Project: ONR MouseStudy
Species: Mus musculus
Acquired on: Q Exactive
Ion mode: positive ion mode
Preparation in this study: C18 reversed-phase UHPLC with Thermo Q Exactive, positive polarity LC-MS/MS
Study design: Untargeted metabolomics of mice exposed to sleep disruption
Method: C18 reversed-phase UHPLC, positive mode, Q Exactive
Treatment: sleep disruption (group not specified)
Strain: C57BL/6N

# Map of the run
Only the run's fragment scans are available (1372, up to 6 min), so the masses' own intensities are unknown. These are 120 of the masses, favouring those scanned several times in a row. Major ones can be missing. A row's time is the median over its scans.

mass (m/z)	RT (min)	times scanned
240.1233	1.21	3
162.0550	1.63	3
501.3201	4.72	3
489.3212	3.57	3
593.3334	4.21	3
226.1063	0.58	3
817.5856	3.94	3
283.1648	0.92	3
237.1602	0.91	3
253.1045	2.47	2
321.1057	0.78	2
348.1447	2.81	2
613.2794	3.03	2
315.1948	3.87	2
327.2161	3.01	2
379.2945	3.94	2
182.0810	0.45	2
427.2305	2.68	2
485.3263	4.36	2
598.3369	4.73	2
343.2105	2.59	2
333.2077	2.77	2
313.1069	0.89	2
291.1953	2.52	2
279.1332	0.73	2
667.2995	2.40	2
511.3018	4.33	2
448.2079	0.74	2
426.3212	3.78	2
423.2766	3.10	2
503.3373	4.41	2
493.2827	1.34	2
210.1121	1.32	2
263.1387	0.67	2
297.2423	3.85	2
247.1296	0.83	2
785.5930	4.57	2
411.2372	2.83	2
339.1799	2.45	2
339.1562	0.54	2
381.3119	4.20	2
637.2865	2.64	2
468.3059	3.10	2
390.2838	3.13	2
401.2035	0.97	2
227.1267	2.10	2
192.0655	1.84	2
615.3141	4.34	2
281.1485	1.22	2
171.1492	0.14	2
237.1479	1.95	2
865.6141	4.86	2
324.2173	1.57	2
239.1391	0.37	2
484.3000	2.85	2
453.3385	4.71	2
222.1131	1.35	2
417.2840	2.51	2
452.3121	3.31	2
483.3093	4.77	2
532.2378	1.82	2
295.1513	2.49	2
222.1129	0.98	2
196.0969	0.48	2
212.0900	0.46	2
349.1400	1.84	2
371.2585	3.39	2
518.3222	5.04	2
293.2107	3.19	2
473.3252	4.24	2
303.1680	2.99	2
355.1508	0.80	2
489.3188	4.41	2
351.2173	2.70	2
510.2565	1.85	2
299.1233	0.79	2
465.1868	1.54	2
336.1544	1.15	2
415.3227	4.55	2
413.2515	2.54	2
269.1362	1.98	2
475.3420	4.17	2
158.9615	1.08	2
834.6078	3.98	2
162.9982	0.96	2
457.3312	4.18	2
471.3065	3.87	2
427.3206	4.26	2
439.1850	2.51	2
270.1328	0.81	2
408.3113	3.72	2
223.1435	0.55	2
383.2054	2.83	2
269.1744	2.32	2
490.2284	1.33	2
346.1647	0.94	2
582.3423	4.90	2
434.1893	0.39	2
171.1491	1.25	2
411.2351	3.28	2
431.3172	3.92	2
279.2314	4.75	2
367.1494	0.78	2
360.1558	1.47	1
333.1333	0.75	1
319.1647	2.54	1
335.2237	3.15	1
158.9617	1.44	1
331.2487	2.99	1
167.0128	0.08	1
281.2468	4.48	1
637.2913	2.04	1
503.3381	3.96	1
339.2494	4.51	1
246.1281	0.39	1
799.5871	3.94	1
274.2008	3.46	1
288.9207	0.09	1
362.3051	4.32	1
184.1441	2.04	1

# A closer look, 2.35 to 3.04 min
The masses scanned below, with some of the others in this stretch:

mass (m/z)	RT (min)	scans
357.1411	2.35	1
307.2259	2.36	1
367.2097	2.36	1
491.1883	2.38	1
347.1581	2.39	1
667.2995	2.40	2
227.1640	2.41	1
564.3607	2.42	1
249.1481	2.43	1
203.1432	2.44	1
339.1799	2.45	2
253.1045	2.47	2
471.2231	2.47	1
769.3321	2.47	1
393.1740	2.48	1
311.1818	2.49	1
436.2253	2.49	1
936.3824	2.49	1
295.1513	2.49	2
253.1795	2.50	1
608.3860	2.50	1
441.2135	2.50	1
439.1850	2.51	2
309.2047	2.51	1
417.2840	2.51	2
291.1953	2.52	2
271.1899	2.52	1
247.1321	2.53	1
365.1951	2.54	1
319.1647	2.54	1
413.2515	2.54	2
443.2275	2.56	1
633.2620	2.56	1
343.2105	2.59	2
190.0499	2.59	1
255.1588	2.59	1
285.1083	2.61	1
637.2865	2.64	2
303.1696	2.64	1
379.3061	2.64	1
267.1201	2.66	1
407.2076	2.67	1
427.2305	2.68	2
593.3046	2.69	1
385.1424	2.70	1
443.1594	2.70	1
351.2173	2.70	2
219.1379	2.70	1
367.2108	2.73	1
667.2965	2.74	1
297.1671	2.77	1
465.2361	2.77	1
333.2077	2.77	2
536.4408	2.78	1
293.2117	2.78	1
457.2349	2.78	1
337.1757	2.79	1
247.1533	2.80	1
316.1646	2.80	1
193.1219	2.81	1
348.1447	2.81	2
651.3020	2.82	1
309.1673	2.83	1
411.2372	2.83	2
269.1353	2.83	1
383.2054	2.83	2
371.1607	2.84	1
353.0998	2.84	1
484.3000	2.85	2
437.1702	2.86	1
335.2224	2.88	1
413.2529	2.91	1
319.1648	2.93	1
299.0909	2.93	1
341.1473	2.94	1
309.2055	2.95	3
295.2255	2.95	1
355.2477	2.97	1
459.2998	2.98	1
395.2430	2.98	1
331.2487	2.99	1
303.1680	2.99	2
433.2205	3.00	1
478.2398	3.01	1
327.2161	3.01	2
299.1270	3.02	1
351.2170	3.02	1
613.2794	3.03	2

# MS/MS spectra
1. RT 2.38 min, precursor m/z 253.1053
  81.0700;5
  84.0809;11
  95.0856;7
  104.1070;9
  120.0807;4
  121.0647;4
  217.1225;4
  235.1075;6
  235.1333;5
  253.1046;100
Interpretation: By mass alone: 120.0807 C8H10N+, 104.1070 C5H14NO+, 95.0856 C7H11+, 84.0809 C5H10N+, 81.0700 C6H9+. Often a marker: 120.0807 (phenylalanine immonium), 104.1070 (choline), 84.0809 (lysine or pipecolate immonium); isomers are possible. No confident formula. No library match.

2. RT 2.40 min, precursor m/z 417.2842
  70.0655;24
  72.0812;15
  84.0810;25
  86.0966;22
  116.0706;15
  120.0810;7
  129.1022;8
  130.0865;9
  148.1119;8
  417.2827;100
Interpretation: By mass alone: 148.1119 C10H14N+, 130.0865 C6H12NO2+, 120.0810 C8H10N+, 116.0706 C5H10NO2+, 86.0966 C5H12N+, 84.0810 C5H10N+, 72.0812 C4H10N+, 70.0655 C4H8N+. Often a marker: 120.0810 (phenylalanine immonium), 86.0966 (leucine or isoleucine immonium), 84.0810 (lysine or pipecolate immonium); isomers are possible. No confident formula. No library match.

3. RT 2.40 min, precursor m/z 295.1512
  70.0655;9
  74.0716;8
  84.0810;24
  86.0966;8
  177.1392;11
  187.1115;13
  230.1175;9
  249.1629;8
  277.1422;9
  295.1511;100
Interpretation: By mass alone: 86.0966 C5H12N+, 84.0810 C5H10N+, 74.0716 C2H8N3+, 70.0655 C4H8N+. Often a marker: 86.0966 (leucine or isoleucine immonium), 84.0810 (lysine or pipecolate immonium), 70.0655 (proline immonium); isomers are possible. No confident formula. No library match.

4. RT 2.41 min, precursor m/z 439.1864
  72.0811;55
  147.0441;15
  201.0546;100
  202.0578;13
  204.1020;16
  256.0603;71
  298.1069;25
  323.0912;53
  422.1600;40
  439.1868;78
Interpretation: Ion C24H27N2O6+, likely [M+H]+ of C24H26N2O6; structure open.
Assigned peaks:
  72.0811 C4H10N+
  147.0441 C9H7O2+
  201.0546 C12H9O3+
  204.1020 C12H14NO2+
  256.0603 C14H10NO4+
  298.1069 C17H16NO4+
  323.0912 C19H15O5+
  422.1600 C24H24NO6+ (loss of NH3)
  439.1868 C24H27N2O6+ precursor

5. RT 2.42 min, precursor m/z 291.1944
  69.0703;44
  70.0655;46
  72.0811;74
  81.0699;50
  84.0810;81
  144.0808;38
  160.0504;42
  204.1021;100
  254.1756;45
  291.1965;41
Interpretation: By mass alone: 84.0810 C5H10N+, 81.0699 C6H9+, 72.0811 C4H10N+, 70.0655 C4H8N+, 69.0703 C5H9+. Often a marker: 84.0810 (lysine or pipecolate immonium), 70.0655 (proline immonium); isomers are possible. No confident formula. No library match.

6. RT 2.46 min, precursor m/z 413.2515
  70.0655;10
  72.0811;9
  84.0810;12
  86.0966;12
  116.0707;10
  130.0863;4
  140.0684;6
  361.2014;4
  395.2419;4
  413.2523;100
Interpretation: Mass differences fit H2O to 395.2419. By mass alone: 130.0863 C6H12NO2+, 116.0707 C5H10NO2+, 86.0966 C5H12N+, 84.0810 C5H10N+, 72.0811 C4H10N+, 70.0655 C4H8N+. Often a marker: 86.0966 (leucine or isoleucine immonium), 84.0810 (lysine or pipecolate immonium), 70.0655 (proline immonium); isomers are possible. No confident formula. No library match.

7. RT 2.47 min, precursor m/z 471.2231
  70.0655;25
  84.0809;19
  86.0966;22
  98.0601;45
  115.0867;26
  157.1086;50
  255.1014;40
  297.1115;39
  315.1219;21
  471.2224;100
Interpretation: By mass alone: 115.0867 C5H11N2O+, 98.0601 C5H8NO+, 86.0966 C5H12N+, 84.0809 C5H10N+, 70.0655 C4H8N+. Often a marker: 86.0966 (leucine or isoleucine immonium), 84.0809 (lysine or pipecolate immonium), 70.0655 (proline immonium); isomers are possible. Candidate ion formulas, none certain: C24H31N4O6+, score 0.09. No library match.

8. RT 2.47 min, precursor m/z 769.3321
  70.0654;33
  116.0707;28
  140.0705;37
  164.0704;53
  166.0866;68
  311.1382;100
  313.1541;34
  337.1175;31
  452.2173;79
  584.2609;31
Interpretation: By mass alone: 116.0707 C5H10NO2+, 70.0654 C4H8N+. Often a marker: 70.0654 (proline immonium); isomers are possible. No confident formula. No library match.

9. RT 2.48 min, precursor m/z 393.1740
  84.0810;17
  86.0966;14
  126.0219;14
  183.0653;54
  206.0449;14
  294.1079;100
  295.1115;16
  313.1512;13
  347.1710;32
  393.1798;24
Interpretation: Tentative composition C18H25N4O6+.
Assigned peaks:
  84.0810 C5H10N+
  86.0966 C5H12N+
  183.0653 C9H11O4+
  206.0449 C10H8NO4+
  294.1079 C13H16N3O5+ (loss of C5H9NO)
  313.1512 C13H21N4O5+ (loss of C5H4O)
  347.1710 C17H23N4O4+ (loss of CH2O2)
  393.1798 C18H25N4O6+ precursor

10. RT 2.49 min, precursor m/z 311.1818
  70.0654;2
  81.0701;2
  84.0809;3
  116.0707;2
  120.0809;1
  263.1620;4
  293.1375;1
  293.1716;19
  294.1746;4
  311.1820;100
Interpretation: Mass differences fit H2O to 293.1716. By mass alone: 116.0707 C5H10NO2+, 84.0809 C5H10N+, 81.0701 C6H9+, 70.0654 C4H8N+. Candidate ion formulas, none certain: C12H27N2O7+, score 0.18. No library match.

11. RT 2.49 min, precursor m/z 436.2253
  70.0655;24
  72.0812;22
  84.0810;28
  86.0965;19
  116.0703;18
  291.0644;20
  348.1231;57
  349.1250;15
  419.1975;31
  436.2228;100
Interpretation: Ion C25H30N3O4+, likely [M+H]+ of C25H29N3O4; structure open.
Candidates for C25H29N3O4 [M+H]+, with the chance of each:
  Cadabicine, O=C1C=Cc2ccc(O)c(c2)Oc2ccc(cc2)C=CC(=O)NCCCNCCCCN1 22%
  O=C1C=Cc2ccc(cc2)Oc2cc(ccc2O)C=CC(=O)NCCCNCCCCN1 (in silico) 6%
  something else 72%
Assigned peaks:
  70.0655 C4H8N+
  72.0812 C4H10N+
  84.0810 C5H10N+
  86.0965 C5H12N+
  116.0703 C5H10NO2+
  291.0644 C18H11O4+
  348.1231 C21H18NO4+ (loss of C4H12N2)
  419.1975 C25H27N2O4+ (loss of NH3)
  436.2228 C25H30N3O4+ precursor

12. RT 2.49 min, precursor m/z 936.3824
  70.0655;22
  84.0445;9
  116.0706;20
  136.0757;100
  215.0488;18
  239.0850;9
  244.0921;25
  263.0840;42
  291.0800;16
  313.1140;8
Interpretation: By mass alone: 136.0757 C8H10NO+, 116.0706 C5H10NO2+, 84.0445 C4H6NO+, 70.0655 C4H8N+. Often a marker: 136.0757 (tyrosine immonium), 70.0655 (proline immonium); isomers are possible. No confident formula. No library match.

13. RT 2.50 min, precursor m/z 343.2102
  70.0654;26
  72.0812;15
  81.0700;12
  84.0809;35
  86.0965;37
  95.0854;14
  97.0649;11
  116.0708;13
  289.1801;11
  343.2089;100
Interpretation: By mass alone: 116.0708 C5H10NO2+, 97.0649 C6H9O+, 95.0854 C7H11+, 86.0965 C5H12N+, 84.0809 C5H10N+, 81.0700 C6H9+, 72.0812 C4H10N+, 70.0654 C4H8N+. Often a marker: 86.0965 (leucine or isoleucine immonium), 84.0809 (lysine or pipecolate immonium), 70.0654 (proline immonium); isomers are possible. No confident formula. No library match.

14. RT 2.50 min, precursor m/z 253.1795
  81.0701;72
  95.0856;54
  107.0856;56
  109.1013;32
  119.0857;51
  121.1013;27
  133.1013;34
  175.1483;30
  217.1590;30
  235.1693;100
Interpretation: Mass differences fit H2O to 235.1693, 2 H2O to 217.1590. By mass alone: 119.0857 C9H11+, 109.1013 C8H13+, 107.0856 C8H11+, 95.0856 C7H11+, 81.0701 C6H9+. No confident formula. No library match.

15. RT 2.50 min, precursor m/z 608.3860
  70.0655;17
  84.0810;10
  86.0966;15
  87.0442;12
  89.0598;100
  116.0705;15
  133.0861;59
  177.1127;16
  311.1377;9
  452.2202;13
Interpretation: Likely HO-PEG13-OH, OCCOCCOCCOCCOCCOCCOCCOCCOCCOCCOCCOCCOCCO (C26H54O14, [M+NH4]+). Class: Organooxygen compounds.
Candidates for C26H54O14 [M+NH4]+, with the chance of each:
  HO-PEG13-OH, OCCOCCOCCOCCOCCOCCOCCOCCOCCOCCOCCOCCOCCO 82%
  something else 18%
Assigned peaks:
  87.0442 C4H7O2+
  89.0598 C4H9O2+
  177.1127 C8H17O4+

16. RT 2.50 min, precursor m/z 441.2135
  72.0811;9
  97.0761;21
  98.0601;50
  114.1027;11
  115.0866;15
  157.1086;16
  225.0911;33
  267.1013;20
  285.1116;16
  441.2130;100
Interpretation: Ion C23H29N4O5+, likely [M+H]+ of C23H28N4O5; structure open.
Candidates for C23H28N4O5 [M+H]+, with the chance of each:
  N=C(N)NCCCCNC(=O)C1c2cc(CCC(=O)O)ccc2OC1c1ccc(O)cc1 (in silico) 13%
  N=C(N)NCCCCNC(=O)C1C(c2ccc(O)cc2)C(C(=O)O)C1c1ccc(O)cc1 (in silico) 3%
  something else 84%
Assigned peaks:
  72.0811 C4H10N+
  97.0761 C5H9N2+
  98.0601 C5H8NO+
  114.1027 C5H12N3+
  115.0866 C5H11N2O+
  157.1086 C6H13N4O+
  225.0911 C15H13O2+
  267.1013 C17H15O3+
  285.1116 C17H17O4+
  441.2130 C23H29N4O5+ precursor

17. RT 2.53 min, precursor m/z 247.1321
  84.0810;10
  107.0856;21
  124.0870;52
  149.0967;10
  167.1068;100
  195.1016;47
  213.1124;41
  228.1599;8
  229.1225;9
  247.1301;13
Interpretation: By mass alone: 149.0967 C10H13O+, 124.0870 C6H10N3+, 107.0856 C8H11+, 84.0810 C5H10N+. No confident formula. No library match.

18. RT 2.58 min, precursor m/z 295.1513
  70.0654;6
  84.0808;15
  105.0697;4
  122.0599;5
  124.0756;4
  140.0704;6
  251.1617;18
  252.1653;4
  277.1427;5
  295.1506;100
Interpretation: Mass differences fit CO2 to 251.1617. By mass alone: 105.0697 C8H9+, 84.0808 C5H10N+, 70.0654 C4H8N+. Often a marker: 84.0808 (lysine or pipecolate immonium), 70.0654 (proline immonium); isomers are possible. No confident formula. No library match.

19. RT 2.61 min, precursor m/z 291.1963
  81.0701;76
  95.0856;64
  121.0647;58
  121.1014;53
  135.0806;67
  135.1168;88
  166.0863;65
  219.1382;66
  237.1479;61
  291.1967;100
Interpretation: By mass alone: 135.1168 C10H15+, 135.0806 C9H11O+, 95.0856 C7H11+, 81.0701 C6H9+. No confident formula. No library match.

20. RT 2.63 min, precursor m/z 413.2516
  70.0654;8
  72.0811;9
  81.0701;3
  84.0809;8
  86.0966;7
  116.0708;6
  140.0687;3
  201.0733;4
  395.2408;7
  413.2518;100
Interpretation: Mass differences fit H2O to 395.2408. By mass alone: 116.0708 C5H10NO2+, 86.0966 C5H12N+, 84.0809 C5H10N+, 81.0701 C6H9+, 72.0811 C4H10N+, 70.0654 C4H8N+. Often a marker: 86.0966 (leucine or isoleucine immonium), 84.0809 (lysine or pipecolate immonium), 70.0654 (proline immonium); isomers are possible. No confident formula. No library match.

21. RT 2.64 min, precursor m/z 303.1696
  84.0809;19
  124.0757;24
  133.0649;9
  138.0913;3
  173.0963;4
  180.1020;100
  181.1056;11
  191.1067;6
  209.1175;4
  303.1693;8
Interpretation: Tentative composition C17H23N2O3+.
Assigned peaks:
  84.0809 C5H10N+
  124.0757 C7H10NO+
  133.0649 C9H9O+
  180.1020 C10H14NO2+
  191.1067 C12H15O2+
  209.1175 C12H17O3+ (loss of C5H6N2)
  303.1693 C17H23N2O3+ precursor

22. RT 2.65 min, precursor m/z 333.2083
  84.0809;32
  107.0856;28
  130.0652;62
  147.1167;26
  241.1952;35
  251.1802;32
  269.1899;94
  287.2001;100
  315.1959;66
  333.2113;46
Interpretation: By mass alone: 147.1167 C11H15+, 130.0652 C9H8N+, 107.0856 C8H11+, 84.0809 C5H10N+. Often a marker: 130.0652 (indole methylene), 84.0809 (lysine or pipecolate immonium); isomers are possible. No confident formula. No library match.

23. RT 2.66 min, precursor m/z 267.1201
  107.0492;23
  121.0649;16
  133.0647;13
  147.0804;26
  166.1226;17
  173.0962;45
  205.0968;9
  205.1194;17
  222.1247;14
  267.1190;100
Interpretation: No confident formula. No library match.

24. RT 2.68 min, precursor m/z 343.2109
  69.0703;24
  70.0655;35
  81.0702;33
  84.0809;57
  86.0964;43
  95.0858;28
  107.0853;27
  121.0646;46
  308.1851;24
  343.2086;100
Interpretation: By mass alone: 107.0853 C8H11+, 95.0858 C7H11+, 86.0964 C5H12N+, 84.0809 C5H10N+, 81.0702 C6H9+, 70.0655 C4H8N+, 69.0703 C5H9+. Often a marker: 86.0964 (leucine or isoleucine immonium), 84.0809 (lysine or pipecolate immonium), 70.0655 (proline immonium); isomers are possible. No confident formula. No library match.

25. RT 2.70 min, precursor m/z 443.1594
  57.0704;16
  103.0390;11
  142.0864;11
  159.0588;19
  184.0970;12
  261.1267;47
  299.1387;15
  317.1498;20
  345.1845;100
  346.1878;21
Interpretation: Ion C16H32N2O8PS+, likely [M+H]+ of C16H31N2O8PS; structure open. Class: Carboxylic acids and derivatives.
Assigned peaks:
  57.0704 C4H9+
  103.0390 C4H7O3+
  142.0864 C7H12NO2+
  159.0588 C6H11N2OS+
  184.0970 C9H14NO3+
  261.1267 C11H21N2O3S+
  317.1498 C15H26O5P+
  345.1845 C16H29N2O4S+ (loss of H3PO4)

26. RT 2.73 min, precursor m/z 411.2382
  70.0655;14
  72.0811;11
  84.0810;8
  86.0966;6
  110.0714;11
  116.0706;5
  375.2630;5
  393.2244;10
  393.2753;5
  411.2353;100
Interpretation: Mass differences fit HCl to 375.2630. By mass alone: 116.0706 C5H10NO2+, 86.0966 C5H12N+, 84.0810 C5H10N+, 72.0811 C4H10N+, 70.0655 C4H8N+. Often a marker: 86.0966 (leucine or isoleucine immonium), 84.0810 (lysine or pipecolate immonium), 70.0655 (proline immonium); isomers are possible. Candidate ion formulas, none certain: C23H31N4O3+, score 0.48. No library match.

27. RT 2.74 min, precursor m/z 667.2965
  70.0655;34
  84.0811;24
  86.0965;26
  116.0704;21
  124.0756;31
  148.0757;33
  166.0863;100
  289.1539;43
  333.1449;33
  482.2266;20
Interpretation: Ion C34H43N4O10+, likely [M+H]+ of C34H42N4O10; structure open. A better scan would help confirm this.
Candidates for C34H42N4O10 [M+H]+, with the chance of each:
  Cc1c(C=O)[nH]c(Cc2[nH]c3c(c2C)C(=O)C(C(=O)O)C3c2[nH]c(CC3NC(=O)C(C(O)CO)C3C)c(C)c2CCC(=O)O)c1CCO (in silico) 8%
  COC(=O)C1C(=O)C2=C(C)C(CC3NC(=O)C(C)=C3CCO)=NC2C1c1[nH]c(CC2NC(=O)C(C(O)CO)=C2C)c(C)c1CCC(=O)O 3%
  something else 89%
Assigned peaks:
  70.0655 C4H8N+
  84.0811 C5H10N+
  86.0965 C5H12N+
  116.0704 C5H10NO2+
  124.0756 C7H10NO+
  148.0757 C9H10NO+
  166.0863 C9H12NO2+
  289.1539 C16H21N2O3+
  333.1449 C17H21N2O5+

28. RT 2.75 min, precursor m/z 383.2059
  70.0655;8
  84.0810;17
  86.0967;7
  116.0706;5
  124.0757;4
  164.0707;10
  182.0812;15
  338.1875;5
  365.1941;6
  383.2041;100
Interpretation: By mass alone: 124.0757 C7H10NO+, 116.0706 C5H10NO2+, 86.0967 C5H12N+, 84.0810 C5H10N+, 70.0655 C4H8N+. Often a marker: 86.0967 (leucine or isoleucine immonium), 84.0810 (lysine or pipecolate immonium), 70.0655 (proline immonium); isomers are possible. Candidate ion formulas, none certain: C21H27N4O3+, score 0.09. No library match.

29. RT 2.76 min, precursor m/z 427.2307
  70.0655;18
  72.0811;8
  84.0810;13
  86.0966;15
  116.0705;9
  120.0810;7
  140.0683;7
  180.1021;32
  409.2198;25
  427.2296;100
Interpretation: Mass differences fit H2O to 409.2198. By mass alone: 120.0810 C8H10N+, 116.0705 C5H10NO2+, 86.0966 C5H12N+, 84.0810 C5H10N+, 72.0811 C4H10N+, 70.0655 C4H8N+. Often a marker: 120.0810 (phenylalanine immonium), 86.0966 (leucine or isoleucine immonium), 84.0810 (lysine or pipecolate immonium); isomers are possible. Candidate ion formulas, none certain: C21H32N4NaO4+, score 0.08. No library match.

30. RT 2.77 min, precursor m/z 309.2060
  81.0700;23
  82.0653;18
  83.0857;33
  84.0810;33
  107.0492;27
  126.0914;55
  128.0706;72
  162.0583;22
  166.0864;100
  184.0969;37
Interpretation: By mass alone: 107.0492 C7H7O+, 84.0810 C5H10N+, 83.0857 C6H11+, 82.0653 C5H8N+, 81.0700 C6H9+. Often a marker: 84.0810 (lysine or pipecolate immonium); isomers are possible. No confident formula. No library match.

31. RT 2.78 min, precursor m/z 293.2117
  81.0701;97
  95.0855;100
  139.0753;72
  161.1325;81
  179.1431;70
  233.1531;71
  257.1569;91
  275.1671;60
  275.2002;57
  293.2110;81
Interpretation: Mass differences fit H2O to 275.2002. By mass alone: 161.1325 C12H17+, 95.0855 C7H11+, 81.0701 C6H9+. No confident formula. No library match.

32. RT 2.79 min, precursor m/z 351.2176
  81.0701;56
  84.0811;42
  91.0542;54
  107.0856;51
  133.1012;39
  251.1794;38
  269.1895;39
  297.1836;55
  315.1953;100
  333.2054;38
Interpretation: By mass alone: 107.0856 C8H11+, 91.0542 C7H7+, 84.0811 C5H10N+, 81.0701 C6H9+. Often a marker: 91.0542 (benzyl or tropylium), 84.0811 (lysine or pipecolate immonium); isomers are possible. No confident formula. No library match.

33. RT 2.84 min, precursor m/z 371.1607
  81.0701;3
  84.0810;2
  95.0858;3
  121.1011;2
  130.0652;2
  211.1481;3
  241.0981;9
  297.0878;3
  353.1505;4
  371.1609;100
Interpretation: Mass differences fit H2O to 353.1505. Candidate ion formulas, none certain: C20H23N2O5+, score 0.63. Top candidate: [M+H]+ of C20H22N2O5. If C20H23N2O5+: fragments: 353.1505 C20H21N2O4+, 297.0878 C16H13N2O4+, 241.0981 C14H13N2O2+, 211.1481 C16H19+, 130.0652 C9H8N+, 95.0858 C7H11+, 84.0810 C5H10N+, 81.0701 C6H9+. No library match.

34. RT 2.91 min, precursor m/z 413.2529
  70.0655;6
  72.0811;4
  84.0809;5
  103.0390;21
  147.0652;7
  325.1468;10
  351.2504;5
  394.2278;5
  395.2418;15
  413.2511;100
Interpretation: Mass differences fit H2O to 395.2418. By mass alone: 103.0390 C4H7O3+, 84.0809 C5H10N+, 72.0811 C4H10N+, 70.0655 C4H8N+. Often a marker: 84.0809 (lysine or pipecolate immonium), 70.0655 (proline immonium); isomers are possible. No confident formula. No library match.

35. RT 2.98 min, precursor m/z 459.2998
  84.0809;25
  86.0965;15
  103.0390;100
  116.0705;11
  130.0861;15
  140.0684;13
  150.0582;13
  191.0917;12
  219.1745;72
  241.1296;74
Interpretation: By mass alone: 116.0705 C5H10NO2+, 103.0390 C4H7O3+, 86.0965 C5H12N+, 84.0809 C5H10N+. Often a marker: 86.0965 (leucine or isoleucine immonium), 84.0809 (lysine or pipecolate immonium); isomers are possible. Candidate ion formulas, none certain: C22H43N4O4S+, score 0.08. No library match.

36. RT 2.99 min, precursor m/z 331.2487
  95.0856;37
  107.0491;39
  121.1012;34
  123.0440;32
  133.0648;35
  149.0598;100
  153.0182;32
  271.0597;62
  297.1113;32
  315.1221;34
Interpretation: Tentative composition C18H35O5+.
Assigned peaks:
  95.0856 C7H11+
  107.0491 C7H7O+
  123.0440 C7H7O2+
  133.0648 C9H9O+
  149.0598 C9H9O2+

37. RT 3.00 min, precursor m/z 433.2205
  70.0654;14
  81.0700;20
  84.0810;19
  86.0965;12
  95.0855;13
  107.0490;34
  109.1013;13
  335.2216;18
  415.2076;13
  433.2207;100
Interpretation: By mass alone: 109.1013 C8H13+, 95.0855 C7H11+, 86.0965 C5H12N+, 84.0810 C5H10N+, 81.0700 C6H9+, 70.0654 C4H8N+. Often a marker: 86.0965 (leucine or isoleucine immonium), 84.0810 (lysine or pipecolate immonium), 70.0654 (proline immonium); isomers are possible. No confident formula. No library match.

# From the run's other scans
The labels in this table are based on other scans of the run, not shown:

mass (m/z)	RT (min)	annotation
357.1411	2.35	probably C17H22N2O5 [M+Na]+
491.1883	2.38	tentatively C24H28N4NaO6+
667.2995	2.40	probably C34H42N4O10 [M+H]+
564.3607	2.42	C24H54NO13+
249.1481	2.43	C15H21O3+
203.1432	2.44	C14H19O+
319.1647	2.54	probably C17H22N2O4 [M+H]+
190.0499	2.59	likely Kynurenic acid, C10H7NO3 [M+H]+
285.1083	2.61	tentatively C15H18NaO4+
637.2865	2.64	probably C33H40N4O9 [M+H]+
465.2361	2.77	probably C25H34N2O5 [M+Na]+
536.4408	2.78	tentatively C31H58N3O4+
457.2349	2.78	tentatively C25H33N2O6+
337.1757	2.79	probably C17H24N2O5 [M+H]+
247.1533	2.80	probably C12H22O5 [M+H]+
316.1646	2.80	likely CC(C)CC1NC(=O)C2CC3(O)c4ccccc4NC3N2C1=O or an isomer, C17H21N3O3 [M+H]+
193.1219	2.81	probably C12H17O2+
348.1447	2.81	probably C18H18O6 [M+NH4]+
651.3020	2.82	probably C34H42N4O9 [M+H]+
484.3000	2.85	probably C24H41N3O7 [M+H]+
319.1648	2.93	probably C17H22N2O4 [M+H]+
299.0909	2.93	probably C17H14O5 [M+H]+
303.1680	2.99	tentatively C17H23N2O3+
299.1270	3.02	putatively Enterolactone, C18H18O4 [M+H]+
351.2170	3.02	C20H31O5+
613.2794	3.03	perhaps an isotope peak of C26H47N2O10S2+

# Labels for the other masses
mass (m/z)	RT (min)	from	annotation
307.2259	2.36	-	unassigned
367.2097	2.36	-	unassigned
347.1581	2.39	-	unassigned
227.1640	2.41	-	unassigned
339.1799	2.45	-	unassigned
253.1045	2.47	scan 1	unassigned
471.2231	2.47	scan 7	unassigned
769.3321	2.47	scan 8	unassigned
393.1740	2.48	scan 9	tentatively C18H25N4O6+
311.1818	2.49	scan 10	unassigned
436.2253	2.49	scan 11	probably C25H29N3O4 [M+H]+
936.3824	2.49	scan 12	unassigned
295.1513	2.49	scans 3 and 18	unassigned
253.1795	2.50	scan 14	unassigned
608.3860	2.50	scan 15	likely HO-PEG13-OH, C26H54O14 [M+NH4]+, usually a lab contaminant
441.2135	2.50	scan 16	probably C23H28N4O5 [M+H]+
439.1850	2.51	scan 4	probably C24H26N2O6 [M+H]+
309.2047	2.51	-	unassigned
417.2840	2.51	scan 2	unassigned
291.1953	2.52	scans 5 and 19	unassigned
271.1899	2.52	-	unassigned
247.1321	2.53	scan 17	unassigned
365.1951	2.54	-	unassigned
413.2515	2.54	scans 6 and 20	unassigned
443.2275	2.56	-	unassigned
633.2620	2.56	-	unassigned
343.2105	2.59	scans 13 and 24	unassigned
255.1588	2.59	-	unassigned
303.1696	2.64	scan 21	tentatively C17H23N2O3+
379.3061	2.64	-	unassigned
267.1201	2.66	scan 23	unassigned
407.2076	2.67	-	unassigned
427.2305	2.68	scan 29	unassigned
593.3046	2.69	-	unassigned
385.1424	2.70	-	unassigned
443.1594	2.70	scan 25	probably C16H31N2O8PS [M+H]+
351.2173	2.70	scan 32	unassigned
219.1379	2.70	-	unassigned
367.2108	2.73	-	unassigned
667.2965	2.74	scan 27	probably C34H42N4O10 [M+H]+
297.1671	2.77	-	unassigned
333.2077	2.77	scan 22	unassigned
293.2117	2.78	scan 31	unassigned
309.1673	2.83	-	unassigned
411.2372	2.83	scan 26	unassigned
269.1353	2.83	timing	probably [M+Na]+ of the molecule that gives 247.1533 (C12H22O5)
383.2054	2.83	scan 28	unassigned
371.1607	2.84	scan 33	unassigned
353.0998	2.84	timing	probably [M+Na]+ of the molecule that gives 348.1447 (C18H18O6)
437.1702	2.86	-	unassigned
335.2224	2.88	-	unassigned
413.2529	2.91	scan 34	unassigned
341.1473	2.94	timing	probably [M+Na]+ of the molecule that gives 319.1648 (C17H22N2O4)
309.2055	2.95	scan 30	unassigned
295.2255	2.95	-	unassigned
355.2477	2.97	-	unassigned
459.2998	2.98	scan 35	unassigned
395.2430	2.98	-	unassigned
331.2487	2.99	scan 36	tentatively C18H35O5+
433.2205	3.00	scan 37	unassigned
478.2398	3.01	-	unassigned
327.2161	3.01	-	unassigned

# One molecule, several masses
- At 2.80 min, 2 masses probably come from one molecule, C12H22O5: 247.1533 [M+H]+ and 269.1353 [M+Na]+.
- At 2.81 min, 2 masses probably come from one molecule, C18H18O6: 348.1447 [M+NH4]+ and 353.0998 [M+Na]+.
- At 2.93 min, 2 masses probably come from one molecule, C17H22N2O4: 319.1648 [M+H]+ and 341.1473 [M+Na]+.